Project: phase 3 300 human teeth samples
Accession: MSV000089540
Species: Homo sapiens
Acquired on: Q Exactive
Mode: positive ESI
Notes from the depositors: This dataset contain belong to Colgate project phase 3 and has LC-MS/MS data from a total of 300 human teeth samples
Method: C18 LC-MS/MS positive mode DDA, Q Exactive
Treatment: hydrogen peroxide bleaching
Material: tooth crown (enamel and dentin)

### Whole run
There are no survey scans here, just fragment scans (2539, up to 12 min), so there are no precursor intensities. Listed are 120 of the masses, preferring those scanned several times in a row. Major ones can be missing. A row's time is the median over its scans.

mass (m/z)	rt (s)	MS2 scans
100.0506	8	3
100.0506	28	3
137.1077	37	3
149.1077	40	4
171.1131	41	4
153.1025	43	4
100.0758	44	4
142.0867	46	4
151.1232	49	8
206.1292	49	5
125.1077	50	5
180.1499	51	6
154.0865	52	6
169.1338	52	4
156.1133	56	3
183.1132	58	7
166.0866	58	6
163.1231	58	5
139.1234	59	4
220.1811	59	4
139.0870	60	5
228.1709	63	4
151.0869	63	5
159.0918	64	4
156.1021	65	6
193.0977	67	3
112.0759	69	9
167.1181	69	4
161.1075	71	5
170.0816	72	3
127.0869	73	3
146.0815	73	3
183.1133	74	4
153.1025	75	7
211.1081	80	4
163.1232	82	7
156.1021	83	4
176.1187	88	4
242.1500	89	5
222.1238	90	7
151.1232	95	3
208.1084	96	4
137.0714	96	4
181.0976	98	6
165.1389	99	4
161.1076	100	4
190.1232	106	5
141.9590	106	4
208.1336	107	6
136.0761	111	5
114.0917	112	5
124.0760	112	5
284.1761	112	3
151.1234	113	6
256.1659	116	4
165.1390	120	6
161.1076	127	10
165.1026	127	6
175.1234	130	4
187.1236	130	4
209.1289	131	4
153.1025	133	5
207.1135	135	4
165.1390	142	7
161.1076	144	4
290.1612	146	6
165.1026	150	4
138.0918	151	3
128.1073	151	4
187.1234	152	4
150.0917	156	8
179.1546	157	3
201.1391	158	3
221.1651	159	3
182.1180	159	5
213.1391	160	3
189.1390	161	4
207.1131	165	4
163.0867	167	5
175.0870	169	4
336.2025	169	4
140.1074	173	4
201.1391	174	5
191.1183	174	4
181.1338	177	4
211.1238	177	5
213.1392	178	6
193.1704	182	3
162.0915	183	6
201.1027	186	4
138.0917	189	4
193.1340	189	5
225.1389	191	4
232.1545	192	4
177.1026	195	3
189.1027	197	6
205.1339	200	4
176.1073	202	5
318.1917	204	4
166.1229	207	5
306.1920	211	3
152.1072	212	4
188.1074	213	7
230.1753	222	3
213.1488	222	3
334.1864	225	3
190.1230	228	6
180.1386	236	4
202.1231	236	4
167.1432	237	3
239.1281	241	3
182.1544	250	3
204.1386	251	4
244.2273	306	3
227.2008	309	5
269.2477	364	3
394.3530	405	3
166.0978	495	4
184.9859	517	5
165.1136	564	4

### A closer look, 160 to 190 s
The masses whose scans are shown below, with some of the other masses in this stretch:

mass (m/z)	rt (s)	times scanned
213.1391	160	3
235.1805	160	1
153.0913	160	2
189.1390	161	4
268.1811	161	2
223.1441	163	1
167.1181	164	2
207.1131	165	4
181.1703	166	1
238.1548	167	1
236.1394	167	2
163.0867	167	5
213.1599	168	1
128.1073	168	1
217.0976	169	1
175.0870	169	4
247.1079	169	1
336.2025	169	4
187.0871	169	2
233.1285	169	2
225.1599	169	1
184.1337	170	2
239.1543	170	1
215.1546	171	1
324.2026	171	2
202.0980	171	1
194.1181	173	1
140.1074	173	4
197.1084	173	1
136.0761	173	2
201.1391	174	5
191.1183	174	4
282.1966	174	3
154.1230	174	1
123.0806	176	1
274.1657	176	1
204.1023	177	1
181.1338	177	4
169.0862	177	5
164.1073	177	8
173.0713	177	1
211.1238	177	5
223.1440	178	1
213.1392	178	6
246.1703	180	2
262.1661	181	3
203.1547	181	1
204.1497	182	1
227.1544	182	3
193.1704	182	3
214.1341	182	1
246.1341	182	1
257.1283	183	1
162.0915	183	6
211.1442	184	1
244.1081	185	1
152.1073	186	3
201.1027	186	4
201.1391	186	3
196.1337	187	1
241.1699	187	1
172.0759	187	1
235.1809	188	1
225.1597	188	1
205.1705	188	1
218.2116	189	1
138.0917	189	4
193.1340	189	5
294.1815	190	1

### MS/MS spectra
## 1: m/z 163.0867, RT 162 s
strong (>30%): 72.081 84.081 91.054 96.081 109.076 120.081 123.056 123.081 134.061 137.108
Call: The ion is C9H11N2O+.
Assigned peaks:
91.054: C7H7+
96.081: C6H10N+
109.076: C6H9N2+
120.081: C8H10N+
123.056: C6H7N2O+
123.081: C8H11O+
134.061: C8H8NO+

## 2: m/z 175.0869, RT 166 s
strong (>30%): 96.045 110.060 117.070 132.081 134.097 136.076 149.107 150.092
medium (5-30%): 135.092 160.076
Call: Ion formula probably C10H11N2O+.
Assigned peaks:
96.045: C5H6NO+
110.060: C6H8NO+
117.070: C9H9+
132.081: C9H10N+
136.076: C8H10NO+

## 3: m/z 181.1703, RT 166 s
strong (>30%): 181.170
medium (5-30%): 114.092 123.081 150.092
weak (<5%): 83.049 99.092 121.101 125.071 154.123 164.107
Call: Ion formula probably C11H21N2+. This spectrum alone may not be enough to confirm it.

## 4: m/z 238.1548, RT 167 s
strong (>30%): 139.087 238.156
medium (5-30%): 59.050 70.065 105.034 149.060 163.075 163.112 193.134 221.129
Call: Ion formula probably C12H20N3O2+. A better scan would help confirm this.
Assigned peaks:
59.050: C3H7O+
70.065: C4H8N+
105.034: C7H5O+
139.087: C7H11N2O+
149.060: C9H9O2+
163.075: C10H11O2+
163.112: C11H15O+
193.134: C11H17N2O+
221.129: C12H17N2O2+
238.156: C12H20N3O2+ precursor

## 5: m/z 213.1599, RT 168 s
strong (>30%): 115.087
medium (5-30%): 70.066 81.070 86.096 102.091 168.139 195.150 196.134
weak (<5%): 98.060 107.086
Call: The ion is C11H21N2O2+.
Assigned peaks:
70.066: C4H8N+
81.070: C6H9+
86.096: C5H12N+
98.060: C5H8NO+
102.091: C5H12NO+
107.086: C8H11+
115.087: C5H11N2O+
168.139: C10H18NO+
195.150: C11H19N2O+
196.134: C11H18NO2+

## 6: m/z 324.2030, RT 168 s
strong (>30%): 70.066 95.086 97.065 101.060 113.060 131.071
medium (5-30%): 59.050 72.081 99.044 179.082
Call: The ion is C14H30NO7+.
Assigned peaks:
59.050: C3H7O+
95.086: C7H11+
97.065: C6H9O+
99.044: C5H7O2+
101.060: C5H9O2+
113.060: C6H9O2+
131.071: C6H11O3+

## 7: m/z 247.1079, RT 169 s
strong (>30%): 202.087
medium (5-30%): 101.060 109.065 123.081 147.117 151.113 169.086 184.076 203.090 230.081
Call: The ion is C13H15N2O3+.
Assigned peaks:
101.060: C5H9O2+
109.065: C7H9O+
123.081: C8H11O+
147.117: C11H15+
151.113: C10H15O+
169.086: C9H13O3+
184.076: C12H10NO+
202.087: C12H12NO2+
230.081: C13H12NO3+

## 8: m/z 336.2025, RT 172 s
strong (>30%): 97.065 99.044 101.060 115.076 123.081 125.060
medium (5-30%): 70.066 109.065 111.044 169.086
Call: The ion is C15H30NO7+.
Assigned peaks:
97.065: C6H9O+
99.044: C5H7O2+
101.060: C5H9O2+
109.065: C7H9O+
111.044: C6H7O2+
115.076: C6H11O2+
123.081: C8H11O+
125.060: C7H9O2+
169.086: C9H13O3+

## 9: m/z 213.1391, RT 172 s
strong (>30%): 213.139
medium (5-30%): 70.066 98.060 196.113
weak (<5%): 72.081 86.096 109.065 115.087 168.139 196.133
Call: Tentatively 1,2-diphenylethane-1,2-diamine, NC(c1ccccc1)C(N)c1ccccc1 (C14H16N2, [M+H]+). A better scan would help confirm this.
Assigned peaks:
70.066: C4H8N+
72.081: C4H10N+
86.096: C5H12N+
196.113: C14H14N+
213.139: C14H17N2+ precursor
Candidates for C14H16N2 [M+H]+, with the chance of each:
1,2-diphenylethane-1,2-diamine, NC(c1ccccc1)C(N)c1ccccc1, p=0.70
not listed, p=0.30

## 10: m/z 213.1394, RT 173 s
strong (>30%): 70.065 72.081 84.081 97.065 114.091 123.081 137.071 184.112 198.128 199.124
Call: Ion formula probably C14H17N2+. A better scan would help confirm this.

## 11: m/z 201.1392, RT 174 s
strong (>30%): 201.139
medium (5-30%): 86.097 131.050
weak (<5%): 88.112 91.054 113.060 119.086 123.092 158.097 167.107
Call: Ion formula probably C13H17N2+. A better scan would help confirm this.
Assigned peaks:
86.097: C5H12N+
91.054: C7H7+
119.086: C9H11+
123.092: C7H11N2+
158.097: C11H12N+
201.139: C13H17N2+ precursor

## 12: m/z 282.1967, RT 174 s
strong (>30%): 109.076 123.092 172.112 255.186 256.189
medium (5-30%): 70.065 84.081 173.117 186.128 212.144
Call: The ion is C18H24N3+.
Assigned peaks:
70.065: C4H8N+
84.081: C5H10N+
109.076: C6H9N2+
123.092: C7H11N2+
172.112: C12H14N+
186.128: C13H16N+
212.144: C15H18N+
255.186: C17H23N2+

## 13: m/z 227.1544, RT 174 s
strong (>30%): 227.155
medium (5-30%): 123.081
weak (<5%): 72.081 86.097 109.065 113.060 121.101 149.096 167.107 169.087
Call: Likely formula C15H18N2 ([M+H]+, ion C15H19N2+).

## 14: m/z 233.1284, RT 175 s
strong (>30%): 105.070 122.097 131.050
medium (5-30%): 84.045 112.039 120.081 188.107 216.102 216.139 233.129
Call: Likely formula C13H16N2O2 ([M+H]+, ion C13H17N2O2+).
Assigned peaks:
84.045: C4H6NO+
105.070: C8H9+
112.039: C5H6NO2+
120.081: C8H10N+
122.097: C8H12N+
131.050: C9H7O+
188.107: C12H14NO+
216.102: C13H14NO2+
233.129: C13H17N2O2+ precursor

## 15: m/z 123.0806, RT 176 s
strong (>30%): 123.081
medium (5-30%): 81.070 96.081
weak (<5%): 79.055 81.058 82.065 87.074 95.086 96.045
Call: Likely formula C8H10O ([M+H]+, ion C8H11O+).

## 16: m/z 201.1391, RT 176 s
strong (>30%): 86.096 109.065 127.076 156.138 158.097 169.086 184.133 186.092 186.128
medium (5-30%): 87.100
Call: Ion formula probably C13H17N2+. A better scan would help confirm this. Much of the strong signal is not assigned to this ion.

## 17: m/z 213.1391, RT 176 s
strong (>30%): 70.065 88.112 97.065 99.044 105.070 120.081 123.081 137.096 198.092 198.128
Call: The ion is C14H17N2+. A better scan would help confirm this. Much of the strong signal is not assigned to this ion.

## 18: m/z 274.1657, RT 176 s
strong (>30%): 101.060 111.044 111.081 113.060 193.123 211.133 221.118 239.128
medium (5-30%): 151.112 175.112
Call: Likely formula C13H20O5 ([M+NH4]+, ion C13H24NO5+).
Assigned peaks:
101.060: C5H9O2+
111.044: C6H7O2+
111.081: C7H11O+
113.060: C6H9O2+
151.112: C10H15O+
175.112: C12H15O+
193.123: C12H17O2+
211.133: C12H19O3+
221.118: C13H17O3+
239.128: C13H19O4+
Candidates for C13H20O5 [M+NH4]+, with the chance of each:
CC1CC(C)(C2OC(=O)C(C)C(O)C2C)OC1=O, p=0.37
CC(=O)C1(C)CC2(O)CC(C)(C(C)=O)OC2(C)O1, p=0.08
not listed, p=0.55

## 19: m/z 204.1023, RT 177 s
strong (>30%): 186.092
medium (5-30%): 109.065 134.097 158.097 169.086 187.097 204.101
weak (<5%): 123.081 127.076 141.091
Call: Likely formula C12H13NO2 ([M+H]+, ion C12H14NO2+).
Assigned peaks:
109.065: C7H9O+
134.097: C9H12N+
158.097: C11H12N+
186.092: C12H12NO+
204.101: C12H14NO2+ precursor
Candidates for C12H13NO2 [M+H]+, with the chance of each:
3-[(phenylamino)methylidene]pentane-2,4-dione, CC(=O)C(=CNc1ccccc1)C(C)=O, p=0.25
not listed, p=0.75

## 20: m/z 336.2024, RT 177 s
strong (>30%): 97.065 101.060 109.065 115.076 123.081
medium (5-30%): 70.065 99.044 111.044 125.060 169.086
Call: Likely formula C15H26O7 ([M+NH4]+, ion C15H30NO7+).
Assigned peaks:
97.065: C6H9O+
99.044: C5H7O2+
101.060: C5H9O2+
109.065: C7H9O+
111.044: C6H7O2+
115.076: C6H11O2+
123.081: C8H11O+
125.060: C7H9O2+
169.086: C9H13O3+

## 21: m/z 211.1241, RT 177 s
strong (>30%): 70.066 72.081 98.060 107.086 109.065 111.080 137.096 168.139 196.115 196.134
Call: Small ions: 107.086 C8H11+, 72.081 C4H10N+.

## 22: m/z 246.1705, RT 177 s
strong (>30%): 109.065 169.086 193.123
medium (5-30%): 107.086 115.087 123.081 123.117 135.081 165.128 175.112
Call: The ion is C12H24NO4+.
Assigned peaks:
107.086: C8H11+
109.065: C7H9O+
123.081: C8H11O+
123.117: C9H15+
135.081: C9H11O+
165.128: C11H17O+
169.086: C9H13O3+
175.112: C12H15O+
193.123: C12H17O2+

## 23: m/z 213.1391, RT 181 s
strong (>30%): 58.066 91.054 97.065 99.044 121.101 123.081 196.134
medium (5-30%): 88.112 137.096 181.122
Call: Ion formula probably C14H17N2+. This spectrum alone may not be enough to confirm it. Much of the strong signal is not assigned to this ion.

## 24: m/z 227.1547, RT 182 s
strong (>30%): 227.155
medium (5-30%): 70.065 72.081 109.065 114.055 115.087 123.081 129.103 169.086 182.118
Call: Ion formula probably C15H19N2+. A better scan would help confirm this.

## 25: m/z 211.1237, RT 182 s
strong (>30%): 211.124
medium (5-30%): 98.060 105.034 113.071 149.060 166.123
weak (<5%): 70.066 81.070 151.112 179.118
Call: Small ions: 81.070 C6H9+.

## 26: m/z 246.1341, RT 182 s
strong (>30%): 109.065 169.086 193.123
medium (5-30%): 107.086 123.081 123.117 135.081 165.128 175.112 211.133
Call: Likely formula C11H16O5 ([M+NH4]+, ion C11H20NO5+).
Assigned peaks:
107.086: C8H11+
109.065: C7H9O+
123.081: C8H11O+
123.117: C9H15+
135.081: C9H11O+
169.086: C9H13O3+

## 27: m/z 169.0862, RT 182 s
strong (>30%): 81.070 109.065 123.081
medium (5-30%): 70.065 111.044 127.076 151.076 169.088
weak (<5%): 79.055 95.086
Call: The ion is C9H13O3+.
Assigned peaks:
79.055: C6H7+
81.070: C6H9+
95.086: C7H11+
109.065: C7H9O+
111.044: C6H7O2+
123.081: C8H11O+
127.076: C7H11O2+
151.076: C9H11O2+

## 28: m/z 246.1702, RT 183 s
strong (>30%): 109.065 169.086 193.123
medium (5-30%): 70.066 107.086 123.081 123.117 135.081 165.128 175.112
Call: The ion is C12H24NO4+.
Assigned peaks:
107.086: C8H11+
109.065: C7H9O+
123.081: C8H11O+
123.117: C9H15+
135.081: C9H11O+
165.128: C11H17O+
169.086: C9H13O3+
175.112: C12H15O+
193.123: C12H17O2+

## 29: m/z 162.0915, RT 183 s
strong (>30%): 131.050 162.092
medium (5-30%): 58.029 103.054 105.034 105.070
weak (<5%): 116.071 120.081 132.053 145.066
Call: The ion is C10H12NO+.
Assigned peaks:
58.029: C2H4NO+
103.054: C8H7+
105.034: C7H5O+
105.070: C8H9+
131.050: C9H7O+
162.092: C10H12NO+ precursor

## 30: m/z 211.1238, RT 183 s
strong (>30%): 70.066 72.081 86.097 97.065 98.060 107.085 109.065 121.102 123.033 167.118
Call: Small ions: 107.085 C8H11+, 86.097 C5H12N+, 72.081 C4H10N+.

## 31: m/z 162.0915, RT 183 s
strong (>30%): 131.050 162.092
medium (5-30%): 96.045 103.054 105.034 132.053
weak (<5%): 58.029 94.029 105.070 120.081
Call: The ion is C10H12NO+.
Assigned peaks:
58.029: C2H4NO+
96.045: C5H6NO+
103.054: C8H7+
105.034: C7H5O+
105.070: C8H9+
131.050: C9H7O+
162.092: C10H12NO+ precursor

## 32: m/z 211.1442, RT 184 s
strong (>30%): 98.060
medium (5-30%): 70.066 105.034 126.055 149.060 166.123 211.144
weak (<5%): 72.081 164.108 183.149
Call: The ion is C11H19N2O2+. Likely class: Carboxylic acids and derivatives.
Assigned peaks:
70.066: C4H8N+
98.060: C5H8NO+
105.034: C7H5O+
126.055: C6H8NO2+
166.123: C10H16NO+
183.149: C10H19N2O+
211.144: C11H19N2O2+ precursor

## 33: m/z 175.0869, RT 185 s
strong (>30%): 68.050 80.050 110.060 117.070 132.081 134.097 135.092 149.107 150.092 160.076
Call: Ion formula probably C10H11N2O+.
Assigned peaks:
68.050: C4H6N+
80.050: C5H6N+
110.060: C6H8NO+
117.070: C9H9+
132.081: C9H10N+

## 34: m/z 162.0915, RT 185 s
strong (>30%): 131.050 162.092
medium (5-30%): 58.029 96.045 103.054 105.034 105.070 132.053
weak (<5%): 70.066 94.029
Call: The ion is C10H12NO+.
Assigned peaks:
58.029: C2H4NO+
70.066: C4H8N+
94.029: C5H4NO+
96.045: C5H6NO+
103.054: C8H7+
105.034: C7H5O+
105.070: C8H9+
131.050: C9H7O+
162.092: C10H12NO+ precursor

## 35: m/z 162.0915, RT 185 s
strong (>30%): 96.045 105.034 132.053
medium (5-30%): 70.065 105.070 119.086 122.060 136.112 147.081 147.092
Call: The ion is C10H12NO+.
Assigned peaks:
70.065: C4H8N+
96.045: C5H6NO+
105.034: C7H5O+
105.070: C8H9+
119.086: C9H11+
122.060: C7H8NO+

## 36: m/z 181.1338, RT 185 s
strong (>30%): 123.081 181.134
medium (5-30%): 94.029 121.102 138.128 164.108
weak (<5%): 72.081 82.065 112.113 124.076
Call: The ion is C10H17N2O+.
Assigned peaks:
72.081: C4H10N+
82.065: C5H8N+
94.029: C5H4NO+
112.113: C7H14N+
121.102: C9H13+
123.081: C8H11O+
124.076: C7H10NO+
138.128: C9H16N+
164.108: C10H14NO+
181.134: C10H17N2O+ precursor

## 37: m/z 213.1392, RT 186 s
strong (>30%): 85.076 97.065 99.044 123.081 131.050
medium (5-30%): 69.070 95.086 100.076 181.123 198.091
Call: Small ions: 95.086 C7H11+, 69.070 C5H9+.

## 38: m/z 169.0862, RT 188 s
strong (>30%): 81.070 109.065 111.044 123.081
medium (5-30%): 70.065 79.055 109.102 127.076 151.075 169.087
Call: The ion is C9H13O3+.
Assigned peaks:
79.055: C6H7+
81.070: C6H9+
109.065: C7H9O+
111.044: C6H7O2+
123.081: C8H11O+
127.076: C7H11O2+
151.075: C9H11O2+
169.087: C9H13O3+ precursor

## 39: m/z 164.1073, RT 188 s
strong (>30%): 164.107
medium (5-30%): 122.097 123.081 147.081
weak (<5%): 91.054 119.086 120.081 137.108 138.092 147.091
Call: The ion is C10H14NO+.
Assigned peaks:
91.054: C7H7+
119.086: C9H11+
120.081: C8H10N+
122.097: C8H12N+
123.081: C8H11O+
138.092: C8H12NO+
147.081: C10H11O+
164.107: C10H14NO+ precursor

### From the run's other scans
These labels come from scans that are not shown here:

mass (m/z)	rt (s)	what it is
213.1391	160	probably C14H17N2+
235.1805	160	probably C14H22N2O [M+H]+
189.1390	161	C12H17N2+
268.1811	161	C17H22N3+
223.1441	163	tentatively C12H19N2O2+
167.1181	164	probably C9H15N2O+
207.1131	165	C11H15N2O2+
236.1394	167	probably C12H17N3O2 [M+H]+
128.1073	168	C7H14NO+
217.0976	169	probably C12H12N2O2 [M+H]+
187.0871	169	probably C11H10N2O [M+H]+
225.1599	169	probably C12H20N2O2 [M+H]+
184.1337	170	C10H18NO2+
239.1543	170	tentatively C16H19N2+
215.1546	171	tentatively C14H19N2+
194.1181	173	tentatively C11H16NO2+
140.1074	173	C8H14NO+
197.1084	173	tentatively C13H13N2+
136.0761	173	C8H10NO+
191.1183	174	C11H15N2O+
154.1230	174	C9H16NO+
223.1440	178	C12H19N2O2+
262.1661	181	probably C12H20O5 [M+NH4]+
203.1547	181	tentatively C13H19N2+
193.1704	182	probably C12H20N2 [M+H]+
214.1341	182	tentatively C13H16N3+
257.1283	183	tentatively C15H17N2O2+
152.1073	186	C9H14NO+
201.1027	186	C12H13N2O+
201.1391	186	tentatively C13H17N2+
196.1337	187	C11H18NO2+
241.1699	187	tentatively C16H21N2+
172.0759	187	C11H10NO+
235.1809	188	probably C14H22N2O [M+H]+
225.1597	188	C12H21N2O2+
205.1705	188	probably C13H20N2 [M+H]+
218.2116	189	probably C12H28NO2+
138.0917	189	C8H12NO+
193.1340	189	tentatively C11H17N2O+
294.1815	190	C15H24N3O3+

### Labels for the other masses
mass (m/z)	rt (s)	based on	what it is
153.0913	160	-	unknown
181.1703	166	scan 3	tentatively C11H21N2+
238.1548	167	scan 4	tentatively C12H20N3O2+
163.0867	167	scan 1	C9H11N2O+
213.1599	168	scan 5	C11H21N2O2+
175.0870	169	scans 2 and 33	tentatively C10H11N2O+
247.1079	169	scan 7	C13H15N2O3+
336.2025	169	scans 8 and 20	probably C15H26O7 [M+NH4]+
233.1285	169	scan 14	probably C13H16N2O2 [M+H]+
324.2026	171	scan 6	C14H30NO7+
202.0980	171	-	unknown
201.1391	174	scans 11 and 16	tentatively C13H17N2+
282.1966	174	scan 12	C18H24N3+
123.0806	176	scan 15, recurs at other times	probably C8H10O [M+H]+ (perhaps background, or a peak's tail)
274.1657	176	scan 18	probably C13H20O5 [M+NH4]+
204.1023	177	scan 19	probably C12H13NO2 [M+H]+
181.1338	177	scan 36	C10H17N2O+
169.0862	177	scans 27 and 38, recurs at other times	C9H13O3+ (perhaps background, or a peak's tail)
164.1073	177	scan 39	C10H14NO+
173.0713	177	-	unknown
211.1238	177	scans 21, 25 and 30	unknown
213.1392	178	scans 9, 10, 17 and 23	tentatively 1,2-diphenylethane-1,2-diamine, C14H16N2 [M+H]+
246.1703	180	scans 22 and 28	C12H24NO4+
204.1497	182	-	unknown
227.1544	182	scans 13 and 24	probably C15H18N2 [M+H]+
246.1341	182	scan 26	probably C11H16O5 [M+NH4]+
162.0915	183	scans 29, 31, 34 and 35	C10H12NO+
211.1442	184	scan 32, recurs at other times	C11H19N2O2+ (perhaps background, or a peak's tail)
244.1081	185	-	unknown